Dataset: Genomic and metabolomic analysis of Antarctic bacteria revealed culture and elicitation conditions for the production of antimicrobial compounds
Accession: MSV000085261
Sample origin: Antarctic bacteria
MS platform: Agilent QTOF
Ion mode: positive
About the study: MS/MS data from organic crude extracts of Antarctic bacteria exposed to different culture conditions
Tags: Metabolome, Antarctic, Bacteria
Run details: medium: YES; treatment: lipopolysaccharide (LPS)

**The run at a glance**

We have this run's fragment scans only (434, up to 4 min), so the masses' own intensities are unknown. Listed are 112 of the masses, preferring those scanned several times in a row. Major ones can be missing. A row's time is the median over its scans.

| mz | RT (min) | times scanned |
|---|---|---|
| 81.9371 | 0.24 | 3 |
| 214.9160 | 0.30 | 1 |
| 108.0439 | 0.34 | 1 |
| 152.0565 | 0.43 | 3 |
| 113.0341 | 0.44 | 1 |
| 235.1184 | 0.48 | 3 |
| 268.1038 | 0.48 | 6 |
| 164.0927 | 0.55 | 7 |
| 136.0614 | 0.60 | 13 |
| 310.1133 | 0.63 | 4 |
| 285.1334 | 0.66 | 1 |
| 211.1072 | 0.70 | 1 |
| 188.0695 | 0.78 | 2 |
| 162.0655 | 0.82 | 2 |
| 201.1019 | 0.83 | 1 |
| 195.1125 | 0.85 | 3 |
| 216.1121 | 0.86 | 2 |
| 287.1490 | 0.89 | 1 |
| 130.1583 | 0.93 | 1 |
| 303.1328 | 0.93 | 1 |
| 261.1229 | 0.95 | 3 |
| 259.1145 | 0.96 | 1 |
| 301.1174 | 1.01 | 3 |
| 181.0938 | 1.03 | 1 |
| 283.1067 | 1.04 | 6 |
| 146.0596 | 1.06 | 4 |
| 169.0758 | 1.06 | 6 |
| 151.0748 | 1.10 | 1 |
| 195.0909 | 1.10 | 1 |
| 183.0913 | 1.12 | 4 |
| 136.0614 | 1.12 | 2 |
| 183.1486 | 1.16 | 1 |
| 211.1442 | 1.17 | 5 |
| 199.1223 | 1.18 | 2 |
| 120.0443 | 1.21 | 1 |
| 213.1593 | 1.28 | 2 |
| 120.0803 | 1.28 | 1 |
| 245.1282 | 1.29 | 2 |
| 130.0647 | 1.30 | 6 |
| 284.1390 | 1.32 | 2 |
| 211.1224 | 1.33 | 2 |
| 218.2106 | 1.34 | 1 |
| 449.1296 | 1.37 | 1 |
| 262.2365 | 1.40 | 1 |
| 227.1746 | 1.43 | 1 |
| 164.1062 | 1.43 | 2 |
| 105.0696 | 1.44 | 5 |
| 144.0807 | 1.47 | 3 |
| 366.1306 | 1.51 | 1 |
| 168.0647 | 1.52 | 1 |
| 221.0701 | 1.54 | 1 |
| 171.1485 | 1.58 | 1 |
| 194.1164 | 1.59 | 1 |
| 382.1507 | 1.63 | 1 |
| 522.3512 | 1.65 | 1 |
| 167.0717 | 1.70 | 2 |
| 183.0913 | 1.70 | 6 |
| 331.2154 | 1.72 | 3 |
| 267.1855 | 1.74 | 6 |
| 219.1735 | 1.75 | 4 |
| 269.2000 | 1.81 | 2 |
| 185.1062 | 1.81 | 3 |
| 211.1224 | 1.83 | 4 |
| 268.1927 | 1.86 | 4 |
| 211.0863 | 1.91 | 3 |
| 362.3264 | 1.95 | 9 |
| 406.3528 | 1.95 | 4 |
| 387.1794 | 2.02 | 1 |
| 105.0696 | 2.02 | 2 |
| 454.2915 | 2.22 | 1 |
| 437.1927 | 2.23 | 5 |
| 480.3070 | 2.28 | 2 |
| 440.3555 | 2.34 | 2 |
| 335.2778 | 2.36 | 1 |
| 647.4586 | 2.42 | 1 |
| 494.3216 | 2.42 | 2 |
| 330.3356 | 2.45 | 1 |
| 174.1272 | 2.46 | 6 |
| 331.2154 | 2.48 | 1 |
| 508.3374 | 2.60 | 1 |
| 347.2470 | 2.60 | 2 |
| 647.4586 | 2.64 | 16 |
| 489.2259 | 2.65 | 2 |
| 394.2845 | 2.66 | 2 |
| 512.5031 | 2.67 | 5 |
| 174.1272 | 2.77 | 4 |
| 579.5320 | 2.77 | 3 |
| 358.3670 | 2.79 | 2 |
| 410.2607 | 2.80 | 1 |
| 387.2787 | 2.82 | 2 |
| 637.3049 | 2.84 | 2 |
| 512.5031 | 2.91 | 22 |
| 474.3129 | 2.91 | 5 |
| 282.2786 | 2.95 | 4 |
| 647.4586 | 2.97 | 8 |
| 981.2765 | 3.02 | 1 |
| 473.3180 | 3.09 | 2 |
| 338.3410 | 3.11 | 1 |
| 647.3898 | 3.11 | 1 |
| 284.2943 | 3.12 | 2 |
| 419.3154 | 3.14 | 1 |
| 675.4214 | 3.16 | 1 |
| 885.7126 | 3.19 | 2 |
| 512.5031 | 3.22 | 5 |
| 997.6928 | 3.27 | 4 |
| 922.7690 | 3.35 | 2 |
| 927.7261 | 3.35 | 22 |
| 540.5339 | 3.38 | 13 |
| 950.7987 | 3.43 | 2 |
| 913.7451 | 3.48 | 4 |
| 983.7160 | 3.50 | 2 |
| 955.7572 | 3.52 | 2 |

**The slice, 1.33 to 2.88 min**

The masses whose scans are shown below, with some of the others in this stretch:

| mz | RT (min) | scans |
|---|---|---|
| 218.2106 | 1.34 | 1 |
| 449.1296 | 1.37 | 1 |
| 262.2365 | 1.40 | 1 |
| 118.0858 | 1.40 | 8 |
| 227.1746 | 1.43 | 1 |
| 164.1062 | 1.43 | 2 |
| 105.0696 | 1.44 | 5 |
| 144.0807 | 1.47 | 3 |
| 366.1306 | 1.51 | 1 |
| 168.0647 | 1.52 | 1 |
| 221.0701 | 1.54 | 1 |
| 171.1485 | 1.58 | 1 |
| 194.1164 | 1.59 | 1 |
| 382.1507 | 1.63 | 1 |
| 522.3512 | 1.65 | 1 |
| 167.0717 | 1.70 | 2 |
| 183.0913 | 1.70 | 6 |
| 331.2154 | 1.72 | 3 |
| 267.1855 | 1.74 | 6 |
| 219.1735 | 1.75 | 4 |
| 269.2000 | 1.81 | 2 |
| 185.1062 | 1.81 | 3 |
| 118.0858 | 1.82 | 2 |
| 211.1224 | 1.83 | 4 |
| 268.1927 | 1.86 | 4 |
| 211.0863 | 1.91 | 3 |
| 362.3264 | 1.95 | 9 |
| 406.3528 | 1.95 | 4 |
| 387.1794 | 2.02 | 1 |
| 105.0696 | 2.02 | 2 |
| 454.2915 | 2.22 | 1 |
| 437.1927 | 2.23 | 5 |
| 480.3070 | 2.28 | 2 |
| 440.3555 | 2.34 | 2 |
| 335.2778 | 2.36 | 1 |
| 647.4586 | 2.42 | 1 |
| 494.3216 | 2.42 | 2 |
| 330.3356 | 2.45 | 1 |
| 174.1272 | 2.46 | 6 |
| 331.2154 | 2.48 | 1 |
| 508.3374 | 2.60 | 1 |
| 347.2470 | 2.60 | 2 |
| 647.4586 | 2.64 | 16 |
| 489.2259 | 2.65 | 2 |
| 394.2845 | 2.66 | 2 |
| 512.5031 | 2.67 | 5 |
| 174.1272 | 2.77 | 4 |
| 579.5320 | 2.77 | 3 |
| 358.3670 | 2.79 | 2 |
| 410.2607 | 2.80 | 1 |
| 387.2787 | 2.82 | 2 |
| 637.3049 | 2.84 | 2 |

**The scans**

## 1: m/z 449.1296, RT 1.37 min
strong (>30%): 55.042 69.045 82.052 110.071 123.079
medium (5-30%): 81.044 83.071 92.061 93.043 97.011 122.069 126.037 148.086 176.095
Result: By mass alone: 69.045 C3H5N2+.

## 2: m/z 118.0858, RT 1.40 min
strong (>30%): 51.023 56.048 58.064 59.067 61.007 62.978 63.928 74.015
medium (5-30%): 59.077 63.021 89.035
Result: The ion is C5H12NO2+.

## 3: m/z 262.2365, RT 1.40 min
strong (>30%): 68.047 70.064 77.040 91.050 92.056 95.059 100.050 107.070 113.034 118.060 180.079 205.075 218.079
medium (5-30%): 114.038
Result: Best ion formula, uncertain: C14H32NO3+. This scan alone may not settle the call. Some main peaks are unassigned, so the spectrum may be mixed.

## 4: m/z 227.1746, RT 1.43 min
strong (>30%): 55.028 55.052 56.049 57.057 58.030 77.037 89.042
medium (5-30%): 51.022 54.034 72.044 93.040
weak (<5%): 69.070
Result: Likely formula C12H22N2O2 ([M+H]+, ion C12H23N2O2+). This scan alone may not settle the call. (p = 0.71).
Chance of each structure for C12H22N2O2 [M+H]+: 1-N,2-N-bis(prop-2-enoxy)cyclohexane-1,2-diamine, C=CCONC1CCCCC1NOCC=C, p=0.31; 1-(2-aminoethylamino)-2-cyclooct-2-yn-1-yloxyethanol, NCCNC(O)COC1C#CCCCCC1, p=0.03; other, p=0.66
Peaks: 51.022 = C4H3+; 54.034 = C3H4N+; 55.028 = C2H3N2+; 56.049 = C3H6N+; 58.030 = C2H4NO+; 69.070 = C5H9+; 72.044 = C3H6NO+; 77.037 = C6H5+

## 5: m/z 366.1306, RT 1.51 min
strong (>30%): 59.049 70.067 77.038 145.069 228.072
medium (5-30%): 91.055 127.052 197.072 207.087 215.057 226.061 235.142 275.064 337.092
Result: [M+Na]+ of C19H21NO5; probably n-feruloyl-3-methoxytyramine, COc1cc(C=CC(=O)NCCc2ccc(O)c(OC)c2)ccc1O or a near isomer. (p = 0.77). Likely class: Cinnamic acids and derivatives. This ion alone may not settle the call.
Peaks: 59.049 = C3H7O+; 77.038 = C6H5+; 91.055 = C7H7+

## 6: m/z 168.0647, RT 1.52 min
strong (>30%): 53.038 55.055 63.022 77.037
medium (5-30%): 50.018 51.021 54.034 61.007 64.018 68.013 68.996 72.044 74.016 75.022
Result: Best ion formula, uncertain: C8H10NO3+. (p = 0.72).
Peaks: 51.021 = C4H3+; 53.038 = C4H5+; 54.034 = C3H4N+; 55.055 = C4H7+; 63.022 = C5H3+; 64.018 = C4H2N+; 68.013 = C3H2NO+; 68.996 = C3HO2+ (C5H9NO lost); 72.044 = C3H6NO+ (C5H4O2 lost); 77.037 = C6H5+ (C2H5NO3 lost)

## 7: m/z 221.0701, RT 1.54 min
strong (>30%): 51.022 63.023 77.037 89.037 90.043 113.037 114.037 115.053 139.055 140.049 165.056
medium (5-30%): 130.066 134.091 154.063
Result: Likely formula C14H8N2O ([M+H]+, ion C14H9N2O+).

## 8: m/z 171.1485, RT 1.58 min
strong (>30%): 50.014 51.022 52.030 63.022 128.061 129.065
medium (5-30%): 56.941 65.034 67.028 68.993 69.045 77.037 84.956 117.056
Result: Likely formula C9H18N2O ([M+H]+, ion C9H19N2O+). This scan alone may not settle the call. (p = 0.86).
Peaks: 51.022 = C4H3+; 63.022 = C5H3+; 67.028 = C3H3N2+; 69.045 = C3H5N2+; 77.037 = C6H5+

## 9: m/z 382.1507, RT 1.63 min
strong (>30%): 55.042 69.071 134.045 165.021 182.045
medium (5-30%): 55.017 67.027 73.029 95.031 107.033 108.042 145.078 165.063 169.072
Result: Tentatively CSc1nc(NCC=C(C)C)c2ncn(C3OC(CO)C(O)C3O)c2n1 (C16H23N5O4S, [M+H]+). (p = 0.58). Likely class: Purine nucleosides. This scan alone may not settle the call.
Chance of each structure for C16H23N5O4S [M+H]+: CSc1nc(NCC=C(C)C)c2ncn(C3OC(CO)C(O)C3O)c2n1, p=0.58; other, p=0.42
Peaks: 55.017 = C3H3O+; 69.071 = C5H9+; 73.029 = C3H5O2+; 145.078 = C6H13N2S+; 169.072 = C6H9N4O2+

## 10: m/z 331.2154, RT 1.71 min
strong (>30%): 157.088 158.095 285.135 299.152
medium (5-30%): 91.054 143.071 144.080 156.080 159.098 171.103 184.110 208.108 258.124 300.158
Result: Tentatively CN1C(=CC2=[N+](C)c3ccccc3C2(C)C)C(C)(C)c2ccccc21 (C23H27N2, [M]+). (p = 0.59).
Chance of each structure for C23H27N2 [M]+: CN1C(=CC2=[N+](C)c3ccccc3C2(C)C)C(C)(C)c2ccccc21, p=0.59; other, p=0.41
Peaks: 91.054 = C7H7+; 144.080 = C10H10N+; 156.080 = C11H10N+; 158.095 = C11H12N+; 184.110 = C13H14N+

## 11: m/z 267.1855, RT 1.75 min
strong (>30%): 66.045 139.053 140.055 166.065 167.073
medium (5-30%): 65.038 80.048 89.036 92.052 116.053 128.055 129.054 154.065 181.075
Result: Probably not a sample metabolite as such: calcium adduct ion, CaC14H29NO+. (p = 0.55)

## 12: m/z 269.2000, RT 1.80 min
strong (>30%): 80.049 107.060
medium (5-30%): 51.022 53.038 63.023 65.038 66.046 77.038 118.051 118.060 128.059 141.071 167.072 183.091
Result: [M+H]+ of C18H24N2, probably 6PPD, CC(C)CC(C)Nc1ccc(Nc2ccccc2)cc1. (p = 0.87). Likely class: Organonitrogen compounds.
Chance of each structure for C18H24N2 [M+H]+: 6PPD, CC(C)CC(C)Nc1ccc(Nc2ccccc2)cc1, p=0.87; 4-N-hexan-2-yl-1-N-phenylbenzene-1,4-diamine, CCCCC(C)Nc1ccc(Nc2ccccc2)cc1, p=0.04; other, p=0.09
Peaks: 51.022 = C4H3+; 53.038 = C4H5+; 63.023 = C5H3+; 65.038 = C5H5+; 77.038 = C6H5+ phenyl; 80.049 = C5H6N+; 107.060 = C6H7N2+; 141.071 = C11H9+; 183.091 = C12H11N2+ (C6H14 lost)

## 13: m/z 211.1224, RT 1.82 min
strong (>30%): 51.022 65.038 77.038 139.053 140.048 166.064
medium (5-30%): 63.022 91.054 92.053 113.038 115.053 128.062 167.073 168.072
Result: Likely formula C14H14N2 ([M+H]+, ion C14H15N2+). This scan alone may not settle the call. (p = 0.83).
Chance of each structure for C14H14N2 [M+H]+: N,N-diphenylaziridin-1-amine, c1ccc(N(c2ccccc2)N2CC2)cc1, p=0.06; 2-ethenyl-1,1-diphenylhydrazine, C=CNN(c1ccccc1)c1ccccc1, p=0.04; other, p=0.90
Peaks: 51.022 = C4H3+; 63.022 = C5H3+; 65.038 = C5H5+; 77.038 = C6H5+; 91.054 = C7H7+; 113.038 = C9H5+ (C5H10N2 lost); 115.053 = C9H7+ (C5H8N2 lost); 139.053 = C11H7+ (C3H8N2 lost); 140.048 = C10H6N+ (C4H9N lost); 166.064 = C12H8N+ (C2H7N lost)

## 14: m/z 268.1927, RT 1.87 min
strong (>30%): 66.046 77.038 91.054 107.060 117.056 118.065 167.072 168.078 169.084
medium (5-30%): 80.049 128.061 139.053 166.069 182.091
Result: No annotation.

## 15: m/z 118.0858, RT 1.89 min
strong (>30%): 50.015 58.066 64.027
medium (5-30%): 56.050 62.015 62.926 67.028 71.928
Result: Best ion formula, uncertain: C5H12NO2+. (p = 0.60).
Peaks: 56.050 = C3H6N+ (C2H6O2 lost); 58.066 = C3H8N+ (C2H4O2 lost)

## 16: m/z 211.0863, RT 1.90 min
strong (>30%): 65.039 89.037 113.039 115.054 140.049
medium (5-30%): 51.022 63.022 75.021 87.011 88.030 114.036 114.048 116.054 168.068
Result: Likely formula C13H10N2O ([M+H]+, ion C13H11N2O+). (p = 0.87).
Peaks: 51.022 = C4H3+; 63.022 = C5H3+; 65.039 = C5H5+; 89.037 = C7H5+; 113.039 = C9H5+ (C4H6N2O lost); 115.054 = C9H7+ (C4H4N2O lost); 140.049 = C10H6N+ (C3H5NO lost)

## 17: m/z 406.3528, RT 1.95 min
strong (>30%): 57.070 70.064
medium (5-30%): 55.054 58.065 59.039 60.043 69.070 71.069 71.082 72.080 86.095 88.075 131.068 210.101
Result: Best ion formula, uncertain: C22H48NO5+. (p = 0.54).
Chance of each structure for C22H47NO5 [M+H]+: CCCCCCCCCCCCN(CCO)CCOCCOCCOCCO, p=0.32; other, p=0.68
Peaks: 55.054 = C4H7+; 57.070 = C4H9+; 58.065 = C3H8N+; 60.043 = C2H6NO+; 69.070 = C5H9+; 70.064 = C4H8N+; 72.080 = C4H10N+; 86.095 = C5H12N+; 88.075 = C4H10NO+

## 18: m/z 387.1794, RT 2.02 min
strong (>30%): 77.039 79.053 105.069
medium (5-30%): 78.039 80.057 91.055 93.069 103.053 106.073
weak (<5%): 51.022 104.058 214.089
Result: By mass alone: 77.039 C6H5+. Ranked ion formulas (unconfirmed): C23H23N4O2+ 0.30.

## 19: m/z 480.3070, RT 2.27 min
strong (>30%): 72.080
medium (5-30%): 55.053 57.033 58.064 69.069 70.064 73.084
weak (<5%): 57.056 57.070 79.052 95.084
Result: Probably LPE 18:1, C23H46NO7P, as [M+H]+. This scan alone may not settle the call. (p = 0.75).
Peaks: 55.053 = C4H7+; 57.033 = C3H5O+; 57.070 = C4H9+; 58.064 = C3H8N+; 69.069 = C5H9+; 70.064 = C4H8N+; 72.080 = C4H10N+; 95.084 = C7H11+

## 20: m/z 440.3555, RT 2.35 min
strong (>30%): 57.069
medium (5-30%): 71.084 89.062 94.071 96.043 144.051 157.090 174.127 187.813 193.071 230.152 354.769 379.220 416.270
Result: Tentatively CCCCCCCCCCOCCOCCOCCOCCOCCOCCO or a related isomer (C22H46O7, [M+NH4]+). This scan alone may not settle the call. (p = 0.65).
Peaks: 57.069 = C4H9+; 71.084 = C5H11+; 174.127 = C12H16N+; 193.071 = C7H13O6+

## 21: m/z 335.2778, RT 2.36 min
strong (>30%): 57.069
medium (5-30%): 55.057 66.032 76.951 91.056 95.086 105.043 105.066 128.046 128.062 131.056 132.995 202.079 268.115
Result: Best ion formula, uncertain: C18H39O5+. This scan alone may not settle the call.

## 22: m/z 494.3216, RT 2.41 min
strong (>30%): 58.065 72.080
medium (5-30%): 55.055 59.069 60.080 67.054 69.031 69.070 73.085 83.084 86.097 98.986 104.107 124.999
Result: Best ion formula, uncertain: C24H49NO7P+. (p = 0.51).
Peaks: 55.055 = C4H7+; 58.065 = C3H8N+; 60.080 = C3H10N+; 67.054 = C5H7+; 69.070 = C5H9+; 72.080 = C4H10N+; 83.084 = C6H11+; 86.097 = C5H12N+; 104.107 = C5H14NO+; 124.999 = C2H6O4P+

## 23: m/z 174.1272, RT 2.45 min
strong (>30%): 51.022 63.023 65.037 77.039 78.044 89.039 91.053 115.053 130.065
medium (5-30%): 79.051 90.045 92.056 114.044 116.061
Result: Tentatively 2,2,4-Trimethyl-1,2-dihydroquinoline, CC1=CC(C)(C)Nc2ccccc21 (C12H15N, [M+H]+). (p = 0.55).
Chance of each structure for C12H15N [M+H]+: 2,2,4-Trimethyl-1,2-dihydroquinoline, CC1=CC(C)(C)Nc2ccccc21, p=0.55; other, p=0.45
Peaks: 51.022 = C4H3+; 63.023 = C5H3+; 65.037 = C5H5+; 77.039 = C6H5+ (C6H11N lost); 89.039 = C7H5+ (C5H11N lost); 91.053 = C7H7+ (C5H9N lost); 115.053 = C9H7+ (C3H9N lost); 130.065 = C9H8N+ (C3H8 lost)

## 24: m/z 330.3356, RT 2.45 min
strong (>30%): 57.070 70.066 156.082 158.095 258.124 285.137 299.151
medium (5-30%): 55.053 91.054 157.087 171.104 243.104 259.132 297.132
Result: Best ion formula, uncertain: C20H44NO2+. Some main peaks are unassigned, so the spectrum may be mixed.

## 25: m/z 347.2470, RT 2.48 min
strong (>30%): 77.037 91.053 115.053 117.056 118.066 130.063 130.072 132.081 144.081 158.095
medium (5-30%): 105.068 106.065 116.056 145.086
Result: Best ion formula, uncertain: C24H31N2+. (p = 0.57).
Chance of each structure for C24H30N2 [M+H]+: CC1=CC(C)(C)Nc2ccc(C3(C)CC(C)(C)Nc4ccccc43)cc21, p=0.16; other, p=0.84
Peaks: 77.037 = C6H5+; 91.053 = C7H7+; 106.065 = C7H8N+; 115.053 = C9H7+; 118.066 = C8H8N+; 130.063 = C9H8N+; 132.081 = C9H10N+; 144.081 = C10H10N+; 158.095 = C11H12N+

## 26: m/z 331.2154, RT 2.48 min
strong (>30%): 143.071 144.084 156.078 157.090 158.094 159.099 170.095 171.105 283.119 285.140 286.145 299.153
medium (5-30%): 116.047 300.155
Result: Tentatively CN1C(=CC2=[N+](C)c3ccccc3C2(C)C)C(C)(C)c2ccccc21 or a related isomer (C23H27N2, [M]+). Some main peaks are unassigned, so the spectrum may be mixed.

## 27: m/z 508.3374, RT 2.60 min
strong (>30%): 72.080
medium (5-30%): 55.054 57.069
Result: By mass alone: 72.080 C4H10N+, 57.069 C4H9+, 55.054 C4H7+. Ranked ion formulas (unconfirmed): C27H46N3O6+ 0.17.

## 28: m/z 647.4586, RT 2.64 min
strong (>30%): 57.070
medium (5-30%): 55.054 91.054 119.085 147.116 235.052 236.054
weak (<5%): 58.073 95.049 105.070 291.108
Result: Tentatively Irgafos 168, CC(C)(C)c1ccc(OP(Oc2ccc(C(C)(C)C)cc2C(C)(C)C)Oc2ccc(C(C)(C)C)cc2C(C)(C)C)c(C(C)(C)C)c1 (C42H63O3P, [M+H]+). (p = 0.53). Likely class: Benzene and substituted derivatives.
Chance of each structure for C42H63O3P [M+H]+: Irgafos 168, CC(C)(C)c1ccc(OP(Oc2ccc(C(C)(C)C)cc2C(C)(C)C)Oc2ccc(C(C)(C)C)cc2C(C)(C)C)c(C(C)(C)C)c1, p=0.53; other, p=0.47
Peaks: 55.054 = C4H7+; 57.070 = C4H9+; 91.054 = C7H7+; 105.070 = C8H9+; 119.085 = C9H11+; 147.116 = C11H15+

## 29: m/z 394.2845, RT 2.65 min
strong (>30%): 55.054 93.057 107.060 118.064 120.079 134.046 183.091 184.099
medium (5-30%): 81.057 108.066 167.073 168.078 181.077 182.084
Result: By mass alone: 55.054 C4H7+.

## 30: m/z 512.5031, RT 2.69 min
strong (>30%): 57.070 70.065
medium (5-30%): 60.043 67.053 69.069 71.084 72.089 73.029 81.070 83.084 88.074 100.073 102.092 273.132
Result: Ranked ion formulas (unconfirmed): C32H66NO3+ 0.77. Assuming C32H66NO3+: fragment formulas: 102.092 C5H12NO+, 88.074 C4H10NO+, 83.084 C6H11+, 81.070 C6H9+, 73.029 C3H5O2+, 71.084 C5H11+, 70.065 C4H8N+, 69.069 C5H9+, 67.053 C5H7+, 60.043 C2H6NO+, 57.070 C4H9+.

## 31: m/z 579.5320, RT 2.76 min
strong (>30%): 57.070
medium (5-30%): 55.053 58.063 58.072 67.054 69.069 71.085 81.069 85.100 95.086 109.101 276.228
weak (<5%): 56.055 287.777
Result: Best ion formula, uncertain: C37H71O4+. (p = 0.51).
Peaks: 55.053 = C4H7+; 57.070 = C4H9+; 67.054 = C5H7+; 69.069 = C5H9+; 71.085 = C5H11+; 81.069 = C6H9+; 85.100 = C6H13+; 95.086 = C7H11+; 109.101 = C8H13+

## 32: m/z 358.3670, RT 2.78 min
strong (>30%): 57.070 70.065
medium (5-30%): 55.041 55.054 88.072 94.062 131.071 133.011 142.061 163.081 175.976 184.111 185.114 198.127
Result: Best ion formula, uncertain: C22H48NO2+. (p = 0.86). Likely class: Fatty Acyls.
Peaks: 55.054 = C4H7+; 57.070 = C4H9+

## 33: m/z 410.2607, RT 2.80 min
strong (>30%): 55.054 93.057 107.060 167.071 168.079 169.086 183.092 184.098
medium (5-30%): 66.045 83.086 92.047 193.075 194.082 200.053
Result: Best ion formula, uncertain: C25H36N3S+. (p = 0.78).
Peaks: 55.054 = C4H7+; 83.086 = C6H11+; 107.060 = C6H7N2+; 168.079 = C12H10N+; 183.092 = C12H11N2+; 193.075 = C13H9N2+; 200.053 = C12H10NS+

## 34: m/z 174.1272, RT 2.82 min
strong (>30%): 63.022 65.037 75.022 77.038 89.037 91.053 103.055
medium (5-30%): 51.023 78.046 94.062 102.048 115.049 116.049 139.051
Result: Tentatively 2,2,4-Trimethyl-1,2-dihydroquinoline, CC1=CC(C)(C)Nc2ccccc21 (C12H15N, [M+H]+). (p = 0.54).
Chance of each structure for C12H15N [M+H]+: 2,2,4-Trimethyl-1,2-dihydroquinoline, CC1=CC(C)(C)Nc2ccccc21, p=0.54; other, p=0.46
Peaks: 51.023 = C4H3+; 63.022 = C5H3+; 65.037 = C5H5+; 77.038 = C6H5+ (C6H11N lost); 89.037 = C7H5+ (C5H11N lost); 91.053 = C7H7+ (C5H9N lost); 103.055 = C8H7+ (C4H9N lost); 116.049 = C8H6N+ (C4H10 lost)

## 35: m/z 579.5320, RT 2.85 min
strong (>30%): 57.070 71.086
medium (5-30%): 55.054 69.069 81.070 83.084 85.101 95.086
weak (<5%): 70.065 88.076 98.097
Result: Best ion formula, uncertain: C37H71O4+. (p = 0.51).
Peaks: 55.054 = C4H7+; 57.070 = C4H9+; 69.069 = C5H9+; 71.086 = C5H11+; 81.070 = C6H9+; 83.084 = C6H11+; 85.101 = C6H13+; 95.086 = C7H11+

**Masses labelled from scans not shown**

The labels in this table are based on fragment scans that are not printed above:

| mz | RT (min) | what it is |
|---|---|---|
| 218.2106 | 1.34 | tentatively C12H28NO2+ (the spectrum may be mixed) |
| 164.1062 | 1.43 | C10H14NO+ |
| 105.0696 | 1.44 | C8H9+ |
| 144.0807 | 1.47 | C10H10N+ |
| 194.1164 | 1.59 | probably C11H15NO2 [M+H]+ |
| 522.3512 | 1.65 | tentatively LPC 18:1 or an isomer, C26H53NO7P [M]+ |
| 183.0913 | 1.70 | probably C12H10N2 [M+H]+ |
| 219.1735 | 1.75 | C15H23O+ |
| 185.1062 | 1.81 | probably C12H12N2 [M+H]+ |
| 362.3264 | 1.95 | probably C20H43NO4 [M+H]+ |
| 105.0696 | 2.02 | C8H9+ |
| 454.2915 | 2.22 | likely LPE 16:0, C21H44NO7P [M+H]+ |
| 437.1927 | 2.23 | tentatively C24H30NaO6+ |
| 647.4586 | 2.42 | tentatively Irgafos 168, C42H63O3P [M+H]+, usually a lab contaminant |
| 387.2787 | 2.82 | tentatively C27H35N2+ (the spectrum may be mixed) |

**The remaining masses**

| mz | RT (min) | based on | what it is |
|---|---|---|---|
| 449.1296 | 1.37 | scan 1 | no label |
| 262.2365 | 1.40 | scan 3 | tentatively C14H32NO3+ (the spectrum may be mixed) |
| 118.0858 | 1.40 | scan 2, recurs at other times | probably C5H12NO2+ (perhaps background, or a peak's tail) |
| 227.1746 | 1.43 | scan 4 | probably C12H22N2O2 [M+H]+ |
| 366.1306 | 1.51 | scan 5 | likely n-feruloyl-3-methoxytyramine or an isomer, C19H21NO5 [M+Na]+ |
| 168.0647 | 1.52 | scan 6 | tentatively C8H10NO3+ |
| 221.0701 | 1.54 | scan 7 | probably C14H8N2O [M+H]+ |
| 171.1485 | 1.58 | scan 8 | probably C9H18N2O [M+H]+ |
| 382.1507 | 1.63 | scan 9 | tentatively CSc1nc(NCC=C(C)C)c2ncn(C3OC(CO)C(O)C3O)c2n1, C16H23N5O4S [M+H]+ |
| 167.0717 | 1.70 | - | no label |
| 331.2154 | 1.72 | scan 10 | tentatively CN1C(=CC2=[N+](C)c3ccccc3C2(C)C)C(C)(C)c2ccccc21, C23H27N2 [M]+, usually a lab contaminant |
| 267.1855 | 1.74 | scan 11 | probably a calcium adduct ion |
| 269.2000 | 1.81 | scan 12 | likely 6PPD, C18H24N2 [M+H]+, usually a lab contaminant |
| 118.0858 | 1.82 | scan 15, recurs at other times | tentatively C5H12NO2+ (perhaps background, or a peak's tail) |
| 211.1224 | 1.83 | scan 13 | probably C14H14N2 [M+H]+ |
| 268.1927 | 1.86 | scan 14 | no label |
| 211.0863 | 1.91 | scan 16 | probably C13H10N2O [M+H]+ |
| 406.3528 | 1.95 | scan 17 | tentatively C22H48NO5+ |
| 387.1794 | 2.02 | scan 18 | no label |
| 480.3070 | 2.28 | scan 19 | likely LPE 18:1, C23H46NO7P [M+H]+ |
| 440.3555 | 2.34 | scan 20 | tentatively CCCCCCCCCCOCCOCCOCCOCCOCCOCCO or an isomer, C22H46O7 [M+NH4]+, usually a lab contaminant |
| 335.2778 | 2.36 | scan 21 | tentatively C18H39O5+ |
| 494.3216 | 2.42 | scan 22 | tentatively C24H49NO7P+ |
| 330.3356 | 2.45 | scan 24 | tentatively C20H44NO2+ (the spectrum may be mixed) |
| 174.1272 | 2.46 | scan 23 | tentatively 2,2,4-Trimethyl-1,2-dihydroquinoline, C12H15N [M+H]+, usually a lab contaminant |
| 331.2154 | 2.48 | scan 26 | tentatively CN1C(=CC2=[N+](C)c3ccccc3C2(C)C)C(C)(C)c2ccccc21 or an isomer, C23H27N2 [M]+ (the spectrum may be mixed), usually a lab contaminant |
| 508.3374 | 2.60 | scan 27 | no label |
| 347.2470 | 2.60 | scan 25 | tentatively C24H31N2+ |
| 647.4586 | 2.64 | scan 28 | tentatively Irgafos 168, C42H63O3P [M+H]+, usually a lab contaminant |
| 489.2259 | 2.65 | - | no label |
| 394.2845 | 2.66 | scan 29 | no label |
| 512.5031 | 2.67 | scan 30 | no label |
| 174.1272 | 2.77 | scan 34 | tentatively 2,2,4-Trimethyl-1,2-dihydroquinoline, C12H15N [M+H]+, usually a lab contaminant |
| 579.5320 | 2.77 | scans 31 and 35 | tentatively C37H71O4+ |
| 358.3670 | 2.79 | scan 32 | tentatively C22H48NO2+ |
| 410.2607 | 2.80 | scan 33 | tentatively C25H36N3S+ |
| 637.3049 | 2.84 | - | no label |